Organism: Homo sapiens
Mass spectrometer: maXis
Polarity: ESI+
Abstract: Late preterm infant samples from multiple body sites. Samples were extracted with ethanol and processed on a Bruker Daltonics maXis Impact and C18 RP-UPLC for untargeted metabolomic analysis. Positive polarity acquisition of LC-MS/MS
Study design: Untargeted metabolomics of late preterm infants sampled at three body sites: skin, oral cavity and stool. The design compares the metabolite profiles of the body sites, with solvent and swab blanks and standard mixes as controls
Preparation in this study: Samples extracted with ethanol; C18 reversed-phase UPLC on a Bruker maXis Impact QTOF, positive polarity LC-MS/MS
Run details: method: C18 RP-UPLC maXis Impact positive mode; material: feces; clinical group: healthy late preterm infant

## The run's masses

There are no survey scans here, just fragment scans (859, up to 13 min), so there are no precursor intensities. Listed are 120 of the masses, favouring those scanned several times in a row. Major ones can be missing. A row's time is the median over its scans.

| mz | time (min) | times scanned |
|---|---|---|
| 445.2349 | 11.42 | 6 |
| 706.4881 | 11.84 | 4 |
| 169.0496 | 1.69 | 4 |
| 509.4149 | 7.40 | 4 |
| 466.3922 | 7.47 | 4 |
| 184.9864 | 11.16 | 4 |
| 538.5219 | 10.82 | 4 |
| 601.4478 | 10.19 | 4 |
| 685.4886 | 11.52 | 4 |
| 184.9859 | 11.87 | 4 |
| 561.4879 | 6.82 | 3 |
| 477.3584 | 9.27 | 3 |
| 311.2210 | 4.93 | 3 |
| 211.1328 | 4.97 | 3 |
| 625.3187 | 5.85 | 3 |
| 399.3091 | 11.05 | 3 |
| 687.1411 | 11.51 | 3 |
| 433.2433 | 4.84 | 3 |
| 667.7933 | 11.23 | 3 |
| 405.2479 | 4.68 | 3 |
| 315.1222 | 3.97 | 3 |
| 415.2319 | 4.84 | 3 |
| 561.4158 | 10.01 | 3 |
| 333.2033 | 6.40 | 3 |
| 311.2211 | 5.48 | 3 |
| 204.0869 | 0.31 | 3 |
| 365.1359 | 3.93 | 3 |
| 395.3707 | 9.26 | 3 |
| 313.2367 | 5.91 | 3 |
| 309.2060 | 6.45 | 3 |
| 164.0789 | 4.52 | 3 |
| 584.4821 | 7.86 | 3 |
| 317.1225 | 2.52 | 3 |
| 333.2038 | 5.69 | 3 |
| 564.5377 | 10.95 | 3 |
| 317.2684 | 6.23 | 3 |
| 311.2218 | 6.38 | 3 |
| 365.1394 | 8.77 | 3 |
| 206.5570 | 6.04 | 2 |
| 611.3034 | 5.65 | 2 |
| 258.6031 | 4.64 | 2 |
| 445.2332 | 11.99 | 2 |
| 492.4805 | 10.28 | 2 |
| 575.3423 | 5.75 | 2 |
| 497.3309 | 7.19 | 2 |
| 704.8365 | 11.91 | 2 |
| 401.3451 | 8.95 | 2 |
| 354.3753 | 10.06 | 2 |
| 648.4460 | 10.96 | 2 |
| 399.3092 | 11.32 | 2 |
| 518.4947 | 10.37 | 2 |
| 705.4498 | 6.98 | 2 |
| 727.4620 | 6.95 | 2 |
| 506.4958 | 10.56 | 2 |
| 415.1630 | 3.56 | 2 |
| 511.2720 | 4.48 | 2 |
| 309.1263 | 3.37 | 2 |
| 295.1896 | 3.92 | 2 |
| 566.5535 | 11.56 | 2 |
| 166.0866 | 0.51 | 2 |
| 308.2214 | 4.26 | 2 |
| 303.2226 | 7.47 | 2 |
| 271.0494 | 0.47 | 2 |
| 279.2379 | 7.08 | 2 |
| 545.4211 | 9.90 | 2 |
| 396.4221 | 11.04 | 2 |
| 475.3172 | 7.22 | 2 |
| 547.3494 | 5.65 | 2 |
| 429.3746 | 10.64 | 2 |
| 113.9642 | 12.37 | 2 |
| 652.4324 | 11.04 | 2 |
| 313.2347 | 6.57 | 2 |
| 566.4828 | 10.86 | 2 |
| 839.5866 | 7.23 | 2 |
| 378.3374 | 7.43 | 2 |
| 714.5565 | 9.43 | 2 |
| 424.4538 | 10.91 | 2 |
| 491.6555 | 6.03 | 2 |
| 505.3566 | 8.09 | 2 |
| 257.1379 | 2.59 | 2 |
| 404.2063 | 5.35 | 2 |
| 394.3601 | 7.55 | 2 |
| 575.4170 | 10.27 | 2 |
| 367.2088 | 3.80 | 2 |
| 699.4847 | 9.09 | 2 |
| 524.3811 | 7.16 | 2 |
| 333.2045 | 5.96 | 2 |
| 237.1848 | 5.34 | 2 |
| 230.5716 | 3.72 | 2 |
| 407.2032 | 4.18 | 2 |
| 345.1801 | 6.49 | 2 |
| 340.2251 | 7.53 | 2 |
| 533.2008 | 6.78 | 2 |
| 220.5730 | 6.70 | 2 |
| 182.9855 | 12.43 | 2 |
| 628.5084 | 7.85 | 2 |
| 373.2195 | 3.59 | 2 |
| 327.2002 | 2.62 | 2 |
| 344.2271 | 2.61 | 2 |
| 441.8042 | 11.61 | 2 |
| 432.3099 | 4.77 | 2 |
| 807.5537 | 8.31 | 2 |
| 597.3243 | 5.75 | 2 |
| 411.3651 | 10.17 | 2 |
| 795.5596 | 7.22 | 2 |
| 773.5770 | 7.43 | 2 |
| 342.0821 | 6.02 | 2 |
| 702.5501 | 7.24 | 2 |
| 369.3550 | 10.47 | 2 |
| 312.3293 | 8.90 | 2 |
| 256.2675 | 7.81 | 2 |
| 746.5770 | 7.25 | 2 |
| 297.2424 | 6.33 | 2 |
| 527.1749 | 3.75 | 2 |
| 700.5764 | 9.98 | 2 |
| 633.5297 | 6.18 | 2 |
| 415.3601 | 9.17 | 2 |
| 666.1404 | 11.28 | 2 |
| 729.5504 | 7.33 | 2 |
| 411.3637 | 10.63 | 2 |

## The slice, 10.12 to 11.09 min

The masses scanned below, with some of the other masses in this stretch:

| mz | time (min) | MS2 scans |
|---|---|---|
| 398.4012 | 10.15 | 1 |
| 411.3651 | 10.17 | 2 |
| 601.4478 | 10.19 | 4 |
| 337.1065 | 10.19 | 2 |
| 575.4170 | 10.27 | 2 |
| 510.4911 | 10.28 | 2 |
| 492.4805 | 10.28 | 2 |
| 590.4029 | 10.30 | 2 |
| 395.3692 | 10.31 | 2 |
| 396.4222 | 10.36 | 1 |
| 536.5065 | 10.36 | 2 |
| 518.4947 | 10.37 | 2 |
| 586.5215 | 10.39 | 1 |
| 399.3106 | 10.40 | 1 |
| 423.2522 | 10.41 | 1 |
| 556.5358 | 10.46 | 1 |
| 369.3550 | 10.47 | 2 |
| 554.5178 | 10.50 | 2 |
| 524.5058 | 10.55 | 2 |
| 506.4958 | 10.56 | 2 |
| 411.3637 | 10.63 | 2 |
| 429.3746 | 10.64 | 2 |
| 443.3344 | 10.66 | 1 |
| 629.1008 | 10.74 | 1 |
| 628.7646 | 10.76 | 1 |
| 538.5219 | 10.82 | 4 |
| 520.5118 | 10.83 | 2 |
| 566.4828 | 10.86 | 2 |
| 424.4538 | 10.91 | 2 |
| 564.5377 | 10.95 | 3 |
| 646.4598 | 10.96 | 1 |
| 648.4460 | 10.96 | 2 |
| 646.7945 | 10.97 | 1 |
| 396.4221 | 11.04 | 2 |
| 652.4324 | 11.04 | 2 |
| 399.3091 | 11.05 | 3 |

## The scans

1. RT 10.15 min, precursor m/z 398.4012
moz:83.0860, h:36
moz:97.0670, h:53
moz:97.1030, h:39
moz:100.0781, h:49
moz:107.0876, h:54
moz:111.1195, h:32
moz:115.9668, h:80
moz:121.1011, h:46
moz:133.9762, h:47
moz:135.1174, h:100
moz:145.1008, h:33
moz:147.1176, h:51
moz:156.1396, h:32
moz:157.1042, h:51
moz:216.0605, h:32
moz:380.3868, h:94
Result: Ion formula probably C25H52NO2+. This scan alone may not settle the call.

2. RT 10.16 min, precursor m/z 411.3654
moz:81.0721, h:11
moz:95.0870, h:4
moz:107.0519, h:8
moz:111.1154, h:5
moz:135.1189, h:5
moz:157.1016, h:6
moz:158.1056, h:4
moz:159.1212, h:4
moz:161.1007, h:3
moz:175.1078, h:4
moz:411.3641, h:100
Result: Ion formula C29H47O+; adduct and structure open. This scan alone may not settle the call.

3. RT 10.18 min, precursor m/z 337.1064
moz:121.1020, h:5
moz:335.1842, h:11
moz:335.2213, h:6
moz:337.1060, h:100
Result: Ion formula probably C18H18NaO5+. This scan alone may not settle the call.

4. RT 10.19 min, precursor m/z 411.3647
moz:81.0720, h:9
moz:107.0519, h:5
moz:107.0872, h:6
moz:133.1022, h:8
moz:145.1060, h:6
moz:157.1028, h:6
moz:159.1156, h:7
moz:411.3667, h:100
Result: Ion formula C29H47O+; adduct and structure open. This scan alone may not settle the call.

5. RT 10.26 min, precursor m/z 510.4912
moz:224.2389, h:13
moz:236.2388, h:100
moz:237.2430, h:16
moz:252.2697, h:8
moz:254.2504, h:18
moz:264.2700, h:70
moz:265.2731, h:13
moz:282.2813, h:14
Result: A weak lead: Cer 32:1;O2, C32H63NO3, [M+H]+.
Assigned peaks:
- 282.2813: C18H36NO+
- 264.2700: C18H34N+
- 254.2504: C16H32NO+
- 252.2697: C17H34N+
- 236.2388: C16H30N+
- 224.2389: C15H30N+

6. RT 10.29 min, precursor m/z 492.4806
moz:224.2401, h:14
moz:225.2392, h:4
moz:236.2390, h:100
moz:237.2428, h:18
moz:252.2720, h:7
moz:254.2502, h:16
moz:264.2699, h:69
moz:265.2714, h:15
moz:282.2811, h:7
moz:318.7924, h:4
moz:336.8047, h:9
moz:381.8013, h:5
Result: Appears at about the same time as scan 5, and the two masses fit one molecule, C32H63NO3, as [M+H]+ there and [M+H-H2O]+ here. A weak lead: Cer 32:1;O2, C32H63NO3, [M+H-H2O]+.
Assigned peaks:
- 282.2811: C18H36NO+
- 264.2699: C18H34N+
- 254.2502: C16H32NO+
- 252.2720: C17H34N+
- 236.2390: C16H30N+
- 224.2401: C15H30N+

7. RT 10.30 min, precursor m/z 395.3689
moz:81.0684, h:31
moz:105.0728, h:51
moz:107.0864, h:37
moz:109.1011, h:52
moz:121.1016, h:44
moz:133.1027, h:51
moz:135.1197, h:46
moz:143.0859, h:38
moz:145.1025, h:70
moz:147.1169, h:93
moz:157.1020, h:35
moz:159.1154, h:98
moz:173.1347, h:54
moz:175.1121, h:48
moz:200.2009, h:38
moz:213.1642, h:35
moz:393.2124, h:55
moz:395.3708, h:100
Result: Likely formula C29H50O2 ([M+H-2H2O]+, ion C29H47+). Likely class: Steroids and steroid derivatives. This scan alone may not settle the call.
Assigned peaks:
- 395.3708: C29H47+ precursor
- 213.1642: C16H21+
- 173.1347: C13H17+
- 157.1020: C12H13+
- 147.1169: C11H15+
- 145.1025: C11H13+
- 143.0859: C11H11+
- 133.1027: C10H13+
- 121.1016: C9H13+
- 109.1011: C8H13+
- 107.0864: C8H11+

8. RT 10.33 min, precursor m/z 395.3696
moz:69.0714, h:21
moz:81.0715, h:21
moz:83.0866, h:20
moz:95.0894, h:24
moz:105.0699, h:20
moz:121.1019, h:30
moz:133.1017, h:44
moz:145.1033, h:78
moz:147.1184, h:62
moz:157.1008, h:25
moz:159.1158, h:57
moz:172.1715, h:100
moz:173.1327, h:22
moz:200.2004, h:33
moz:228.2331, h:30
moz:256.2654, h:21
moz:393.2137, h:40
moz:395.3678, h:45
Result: Ion formula probably C29H47+. This scan alone may not settle the call.
Assigned peaks:
- 395.3678: C29H47+ precursor
- 173.1327: C13H17+
- 157.1008: C12H13+
- 147.1184: C11H15+
- 145.1033: C11H13+
- 133.1017: C10H13+
- 121.1019: C9H13+
- 105.0699: C8H9+
- 83.0866: C6H11+
- 81.0715: C6H9+
- 69.0714: C5H9+

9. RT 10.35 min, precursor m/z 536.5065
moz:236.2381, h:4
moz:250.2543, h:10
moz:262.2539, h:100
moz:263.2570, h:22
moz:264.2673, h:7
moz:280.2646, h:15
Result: A weak lead: Cer 34:2;O2, C34H65NO3, [M+H]+.
Assigned peaks:
- 280.2646: C18H34NO+
- 264.2673: C18H34N+
- 262.2539: C18H32N+
- 250.2543: C17H32N+
- 236.2381: C16H30N+

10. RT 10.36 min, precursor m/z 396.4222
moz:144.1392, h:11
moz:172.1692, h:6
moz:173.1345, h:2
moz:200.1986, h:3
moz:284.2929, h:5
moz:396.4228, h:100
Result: Ion formula probably C26H54NO+.
Ranked candidates for C26H53NO [M+H]+:
- 0.06 16-methyl-N-octylheptadecanamide, CCCCCCCCNC(=O)CCCCCCCCCCCCCCC(C)C
- 0.06 N-octadecyloctanamide, CCCCCCCCCCCCCCCCCCNC(=O)CCCCCCC
- 0.88 other
Assigned peaks:
- 396.4228: C26H54NO+ precursor
- 172.1692: C10H22NO+
- 144.1392: C8H18NO+

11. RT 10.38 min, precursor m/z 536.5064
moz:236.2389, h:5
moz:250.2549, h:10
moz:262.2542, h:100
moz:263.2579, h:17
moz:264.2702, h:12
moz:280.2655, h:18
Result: A weak lead: Cer 34:2;O2, C34H65NO3, [M+H]+.
Assigned peaks:
- 280.2655: C18H34NO+
- 264.2702: C18H34N+
- 262.2542: C18H32N+
- 250.2549: C17H32N+
- 236.2389: C16H30N+

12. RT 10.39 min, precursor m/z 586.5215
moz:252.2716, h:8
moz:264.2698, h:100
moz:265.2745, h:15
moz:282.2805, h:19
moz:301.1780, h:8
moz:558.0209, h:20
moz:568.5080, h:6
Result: Likely formula C38H67NO3 ([M+H]+, ion C38H68NO3+). Likely class: Sphingolipids.
Assigned peaks:
- 568.5080: C38H66NO2+
- 282.2805: C18H36NO+
- 264.2698: C18H34N+
- 252.2716: C17H34N+

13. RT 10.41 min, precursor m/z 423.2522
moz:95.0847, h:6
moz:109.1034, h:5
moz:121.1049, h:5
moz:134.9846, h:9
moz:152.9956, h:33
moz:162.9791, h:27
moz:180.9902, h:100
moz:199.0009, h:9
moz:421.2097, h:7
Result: Likely formula C20H39O7P ([M+H]+, ion C20H40O7P+). This scan alone may not settle the call.
Ranked candidates for C20H39O7P [M+H]+:
- 0.30 dibutyl 2-dibutoxyphosphorylbutanedioate, CCCCOC(=O)CC(C(=O)OCCCC)P(=O)(OCCCC)OCCCC
- 0.11 (1,4-dioctoxy-1,4-dioxobutan-2-yl)phosphonic acid, CCCCCCCCOC(=O)CC(C(=O)OCCCCCCCC)P(=O)(O)O
- 0.59 other
Assigned peaks:
- 199.0009: C4H8O7P+
- 180.9902: C4H6O6P+
- 162.9791: C4H4O5P+
- 152.9956: C3H6O5P+
- 134.9846: C3H4O4P+
- 95.0847: C7H11+

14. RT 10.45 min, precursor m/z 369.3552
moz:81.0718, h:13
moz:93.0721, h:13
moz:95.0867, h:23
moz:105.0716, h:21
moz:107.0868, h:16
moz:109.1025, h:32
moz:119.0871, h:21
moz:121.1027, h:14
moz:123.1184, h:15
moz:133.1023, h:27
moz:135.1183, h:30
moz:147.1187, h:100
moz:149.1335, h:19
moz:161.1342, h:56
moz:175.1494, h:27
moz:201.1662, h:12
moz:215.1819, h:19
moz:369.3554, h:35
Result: Ion formula probably C27H45+. This scan alone may not settle the call.
Assigned peaks:
- 369.3554: C27H45+ precursor
- 215.1819: C16H23+
- 201.1662: C15H21+
- 175.1494: C13H19+
- 161.1342: C12H17+
- 149.1335: C11H17+
- 147.1187: C11H15+
- 135.1183: C10H15+
- 133.1023: C10H13+
- 123.1184: C9H15+
- 121.1027: C9H13+
- 119.0871: C9H11+
- 109.1025: C8H13+
- 107.0868: C8H11+
- 105.0716: C8H9+
- 95.0867: C7H11+
- 81.0718: C6H9+

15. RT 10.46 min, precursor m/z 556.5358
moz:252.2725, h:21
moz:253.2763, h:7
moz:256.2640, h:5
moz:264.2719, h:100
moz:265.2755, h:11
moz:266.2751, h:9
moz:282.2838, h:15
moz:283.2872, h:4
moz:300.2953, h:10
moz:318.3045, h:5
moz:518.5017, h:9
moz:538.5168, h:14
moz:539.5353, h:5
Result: A weak lead: Cer 34:0;O3, C34H69NO4, [M+H]+.
Assigned peaks:
- 538.5168: C34H68NO3+
- 318.3045: C18H40NO3+
- 264.2719: C18H34N+
- 256.2640: C16H34NO+

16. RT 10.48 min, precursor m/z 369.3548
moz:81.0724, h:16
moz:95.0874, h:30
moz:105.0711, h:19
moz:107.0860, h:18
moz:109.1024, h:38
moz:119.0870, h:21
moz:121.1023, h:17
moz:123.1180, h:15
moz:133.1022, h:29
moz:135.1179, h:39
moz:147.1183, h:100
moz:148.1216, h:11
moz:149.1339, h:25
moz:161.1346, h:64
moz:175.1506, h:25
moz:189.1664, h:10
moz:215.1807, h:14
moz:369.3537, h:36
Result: Ion formula probably C27H45+. Likely class: Steroids and steroid derivatives. This scan alone may not settle the call.
Assigned peaks:
- 369.3537: C27H45+ precursor
- 215.1807: C16H23+
- 189.1664: C14H21+
- 161.1346: C12H17+
- 149.1339: C11H17+
- 147.1183: C11H15+
- 135.1179: C10H15+
- 133.1022: C10H13+
- 123.1180: C9H15+
- 121.1023: C9H13+
- 119.0870: C9H11+
- 109.1024: C8H13+
- 107.0860: C8H11+
- 105.0711: C8H9+
- 95.0874: C7H11+

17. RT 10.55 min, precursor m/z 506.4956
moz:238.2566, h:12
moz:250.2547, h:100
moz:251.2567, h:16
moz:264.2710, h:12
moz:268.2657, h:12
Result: Ion formula C33H64NO2+; adduct and structure open. Likely class: Sphingolipids.
Assigned peaks:
- 268.2657: C17H34NO+
- 264.2710: C18H34N+
- 250.2547: C17H32N+

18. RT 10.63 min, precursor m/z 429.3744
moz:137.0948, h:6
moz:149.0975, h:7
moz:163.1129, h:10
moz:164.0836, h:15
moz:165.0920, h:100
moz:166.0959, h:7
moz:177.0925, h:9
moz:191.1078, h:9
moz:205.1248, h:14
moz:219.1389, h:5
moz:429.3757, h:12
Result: Likely formula C29H48O2 ([M+H]+, ion C29H49O2+). Likely class: Prenol lipids.
Assigned peaks:
- 429.3757: C29H49O2+ precursor
- 219.1389: C14H19O2+
- 205.1248: C13H17O2+
- 191.1078: C12H15O2+
- 177.0925: C11H13O2+
- 165.0920: C10H13O2+
- 163.1129: C11H15O+
- 149.0975: C10H13O+

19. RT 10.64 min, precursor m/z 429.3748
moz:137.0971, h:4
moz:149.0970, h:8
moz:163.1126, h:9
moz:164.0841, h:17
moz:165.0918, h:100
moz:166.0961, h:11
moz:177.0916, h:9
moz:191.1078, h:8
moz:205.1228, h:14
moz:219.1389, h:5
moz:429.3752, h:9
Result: Likely formula C29H48O2 ([M+H]+, ion C29H49O2+). Likely class: Prenol lipids.
Assigned peaks:
- 429.3752: C29H49O2+ precursor
- 219.1389: C14H19O2+
- 205.1228: C13H17O2+
- 191.1078: C12H15O2+
- 177.0916: C11H13O2+
- 165.0918: C10H13O2+
- 163.1126: C11H15O+
- 149.0970: C10H13O+
- 137.0971: C9H13O+

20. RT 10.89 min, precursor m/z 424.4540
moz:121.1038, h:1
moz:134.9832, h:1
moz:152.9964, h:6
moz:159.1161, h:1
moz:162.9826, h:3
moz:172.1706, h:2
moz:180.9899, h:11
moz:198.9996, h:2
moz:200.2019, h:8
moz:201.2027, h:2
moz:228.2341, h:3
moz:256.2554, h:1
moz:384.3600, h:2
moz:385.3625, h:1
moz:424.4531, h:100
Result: Ion formula C28H58NO+; adduct and structure open. This scan alone may not settle the call.

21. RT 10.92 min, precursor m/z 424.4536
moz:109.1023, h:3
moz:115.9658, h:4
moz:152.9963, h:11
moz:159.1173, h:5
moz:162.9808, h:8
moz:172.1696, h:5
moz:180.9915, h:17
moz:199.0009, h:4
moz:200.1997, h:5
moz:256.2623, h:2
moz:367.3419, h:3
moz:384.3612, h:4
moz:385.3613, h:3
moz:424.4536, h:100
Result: Ion formula probably C28H58NO+. This scan alone may not settle the call.

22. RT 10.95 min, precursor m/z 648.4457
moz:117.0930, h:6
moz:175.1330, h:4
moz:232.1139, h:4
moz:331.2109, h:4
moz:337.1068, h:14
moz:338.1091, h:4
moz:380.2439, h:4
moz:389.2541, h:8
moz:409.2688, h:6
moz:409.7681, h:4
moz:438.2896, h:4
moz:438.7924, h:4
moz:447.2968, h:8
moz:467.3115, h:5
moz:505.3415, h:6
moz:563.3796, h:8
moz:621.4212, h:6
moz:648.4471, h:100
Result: Formula candidates: C37H62NO8+ 0.21. Low-mass fragments fit 117.0930 C6H13O2+.

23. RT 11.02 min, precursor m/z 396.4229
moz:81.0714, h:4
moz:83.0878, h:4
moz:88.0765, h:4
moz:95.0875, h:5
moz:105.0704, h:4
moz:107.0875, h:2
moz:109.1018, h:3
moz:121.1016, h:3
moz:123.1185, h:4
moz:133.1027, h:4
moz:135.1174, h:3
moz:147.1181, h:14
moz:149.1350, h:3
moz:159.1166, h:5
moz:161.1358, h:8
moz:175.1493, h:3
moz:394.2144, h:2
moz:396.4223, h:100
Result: Ion formula probably C26H54NO+. This scan alone may not settle the call.

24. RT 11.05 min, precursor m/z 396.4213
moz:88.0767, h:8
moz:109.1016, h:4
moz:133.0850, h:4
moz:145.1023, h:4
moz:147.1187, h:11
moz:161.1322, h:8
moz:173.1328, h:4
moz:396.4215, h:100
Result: Ion formula probably C26H54NO+. This scan alone may not settle the call.

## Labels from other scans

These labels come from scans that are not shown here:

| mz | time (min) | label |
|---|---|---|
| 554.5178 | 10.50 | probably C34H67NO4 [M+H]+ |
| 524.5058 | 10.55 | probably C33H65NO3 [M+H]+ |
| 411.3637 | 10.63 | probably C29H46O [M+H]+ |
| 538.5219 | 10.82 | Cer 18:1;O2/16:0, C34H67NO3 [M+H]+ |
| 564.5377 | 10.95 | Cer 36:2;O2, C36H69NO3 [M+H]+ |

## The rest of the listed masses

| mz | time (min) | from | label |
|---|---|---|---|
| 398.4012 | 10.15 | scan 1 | tentatively C25H52NO2+ |
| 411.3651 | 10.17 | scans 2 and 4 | probably C29H47O+ |
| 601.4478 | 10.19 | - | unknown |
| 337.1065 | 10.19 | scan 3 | tentatively C18H18NaO5+ |
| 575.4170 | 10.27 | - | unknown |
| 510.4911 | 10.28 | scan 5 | tentatively Cer 32:1;O2, C32H63NO3 [M+H]+ |
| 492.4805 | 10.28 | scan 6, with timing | probably [M+H-H2O]+ of the molecule that gives 510.4911 (tentatively Cer 32:1;O2) |
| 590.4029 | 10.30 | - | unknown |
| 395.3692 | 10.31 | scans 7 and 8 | probably C29H50O2 [M+H-2H2O]+ |
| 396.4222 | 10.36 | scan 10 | tentatively C26H54NO+ |
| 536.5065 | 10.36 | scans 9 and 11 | tentatively Cer 34:2;O2, C34H65NO3 [M+H]+ |
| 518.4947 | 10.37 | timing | probably [M+H-H2O]+ of the molecule that gives 536.5065 (tentatively Cer 34:2;O2) |
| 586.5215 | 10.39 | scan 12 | probably C38H67NO3 [M+H]+ |
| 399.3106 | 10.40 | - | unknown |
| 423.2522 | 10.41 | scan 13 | probably C20H39O7P [M+H]+ |
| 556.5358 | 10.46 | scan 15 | tentatively Cer 34:0;O3, C34H69NO4 [M+H]+ |
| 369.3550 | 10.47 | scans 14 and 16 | tentatively C27H45+ |
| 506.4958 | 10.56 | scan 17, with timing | probably [M+H-H2O]+ of the molecule that gives 524.5058 (C33H65NO3) |
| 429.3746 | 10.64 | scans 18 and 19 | probably C29H48O2 [M+H]+ |
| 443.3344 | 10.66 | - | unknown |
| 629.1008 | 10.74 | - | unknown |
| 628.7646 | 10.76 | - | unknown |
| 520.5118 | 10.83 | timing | probably [M+H-H2O]+ of the molecule that gives 538.5219 (Cer 18:1;O2/16:0) |
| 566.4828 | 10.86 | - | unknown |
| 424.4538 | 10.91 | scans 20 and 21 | probably C28H58NO+ |
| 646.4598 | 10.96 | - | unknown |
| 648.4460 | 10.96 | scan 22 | unknown |
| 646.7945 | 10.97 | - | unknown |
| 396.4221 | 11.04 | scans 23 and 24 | tentatively C26H54NO+ |
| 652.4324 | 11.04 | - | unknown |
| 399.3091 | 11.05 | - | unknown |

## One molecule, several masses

- At 10.28 min, 2 masses probably come from one molecule, tentatively Cer 32:1;O2 (C32H63NO3): 510.4911 [M+H]+ and 492.4805 [M+H-H2O]+.
- At 10.36 min, 2 masses probably come from one molecule, tentatively Cer 34:2;O2 (C34H65NO3): 536.5065 [M+H]+ and 518.4947 [M+H-H2O]+.
- At 10.55 min, 2 masses probably come from one molecule, C33H65NO3: 524.5058 [M+H]+ and 506.4958 [M+H-H2O]+.
- At 10.82 min, 2 masses probably come from one molecule, Cer 18:1;O2/16:0 (C34H67NO3): 538.5219 [M+H]+ and 520.5118 [M+H-H2O]+.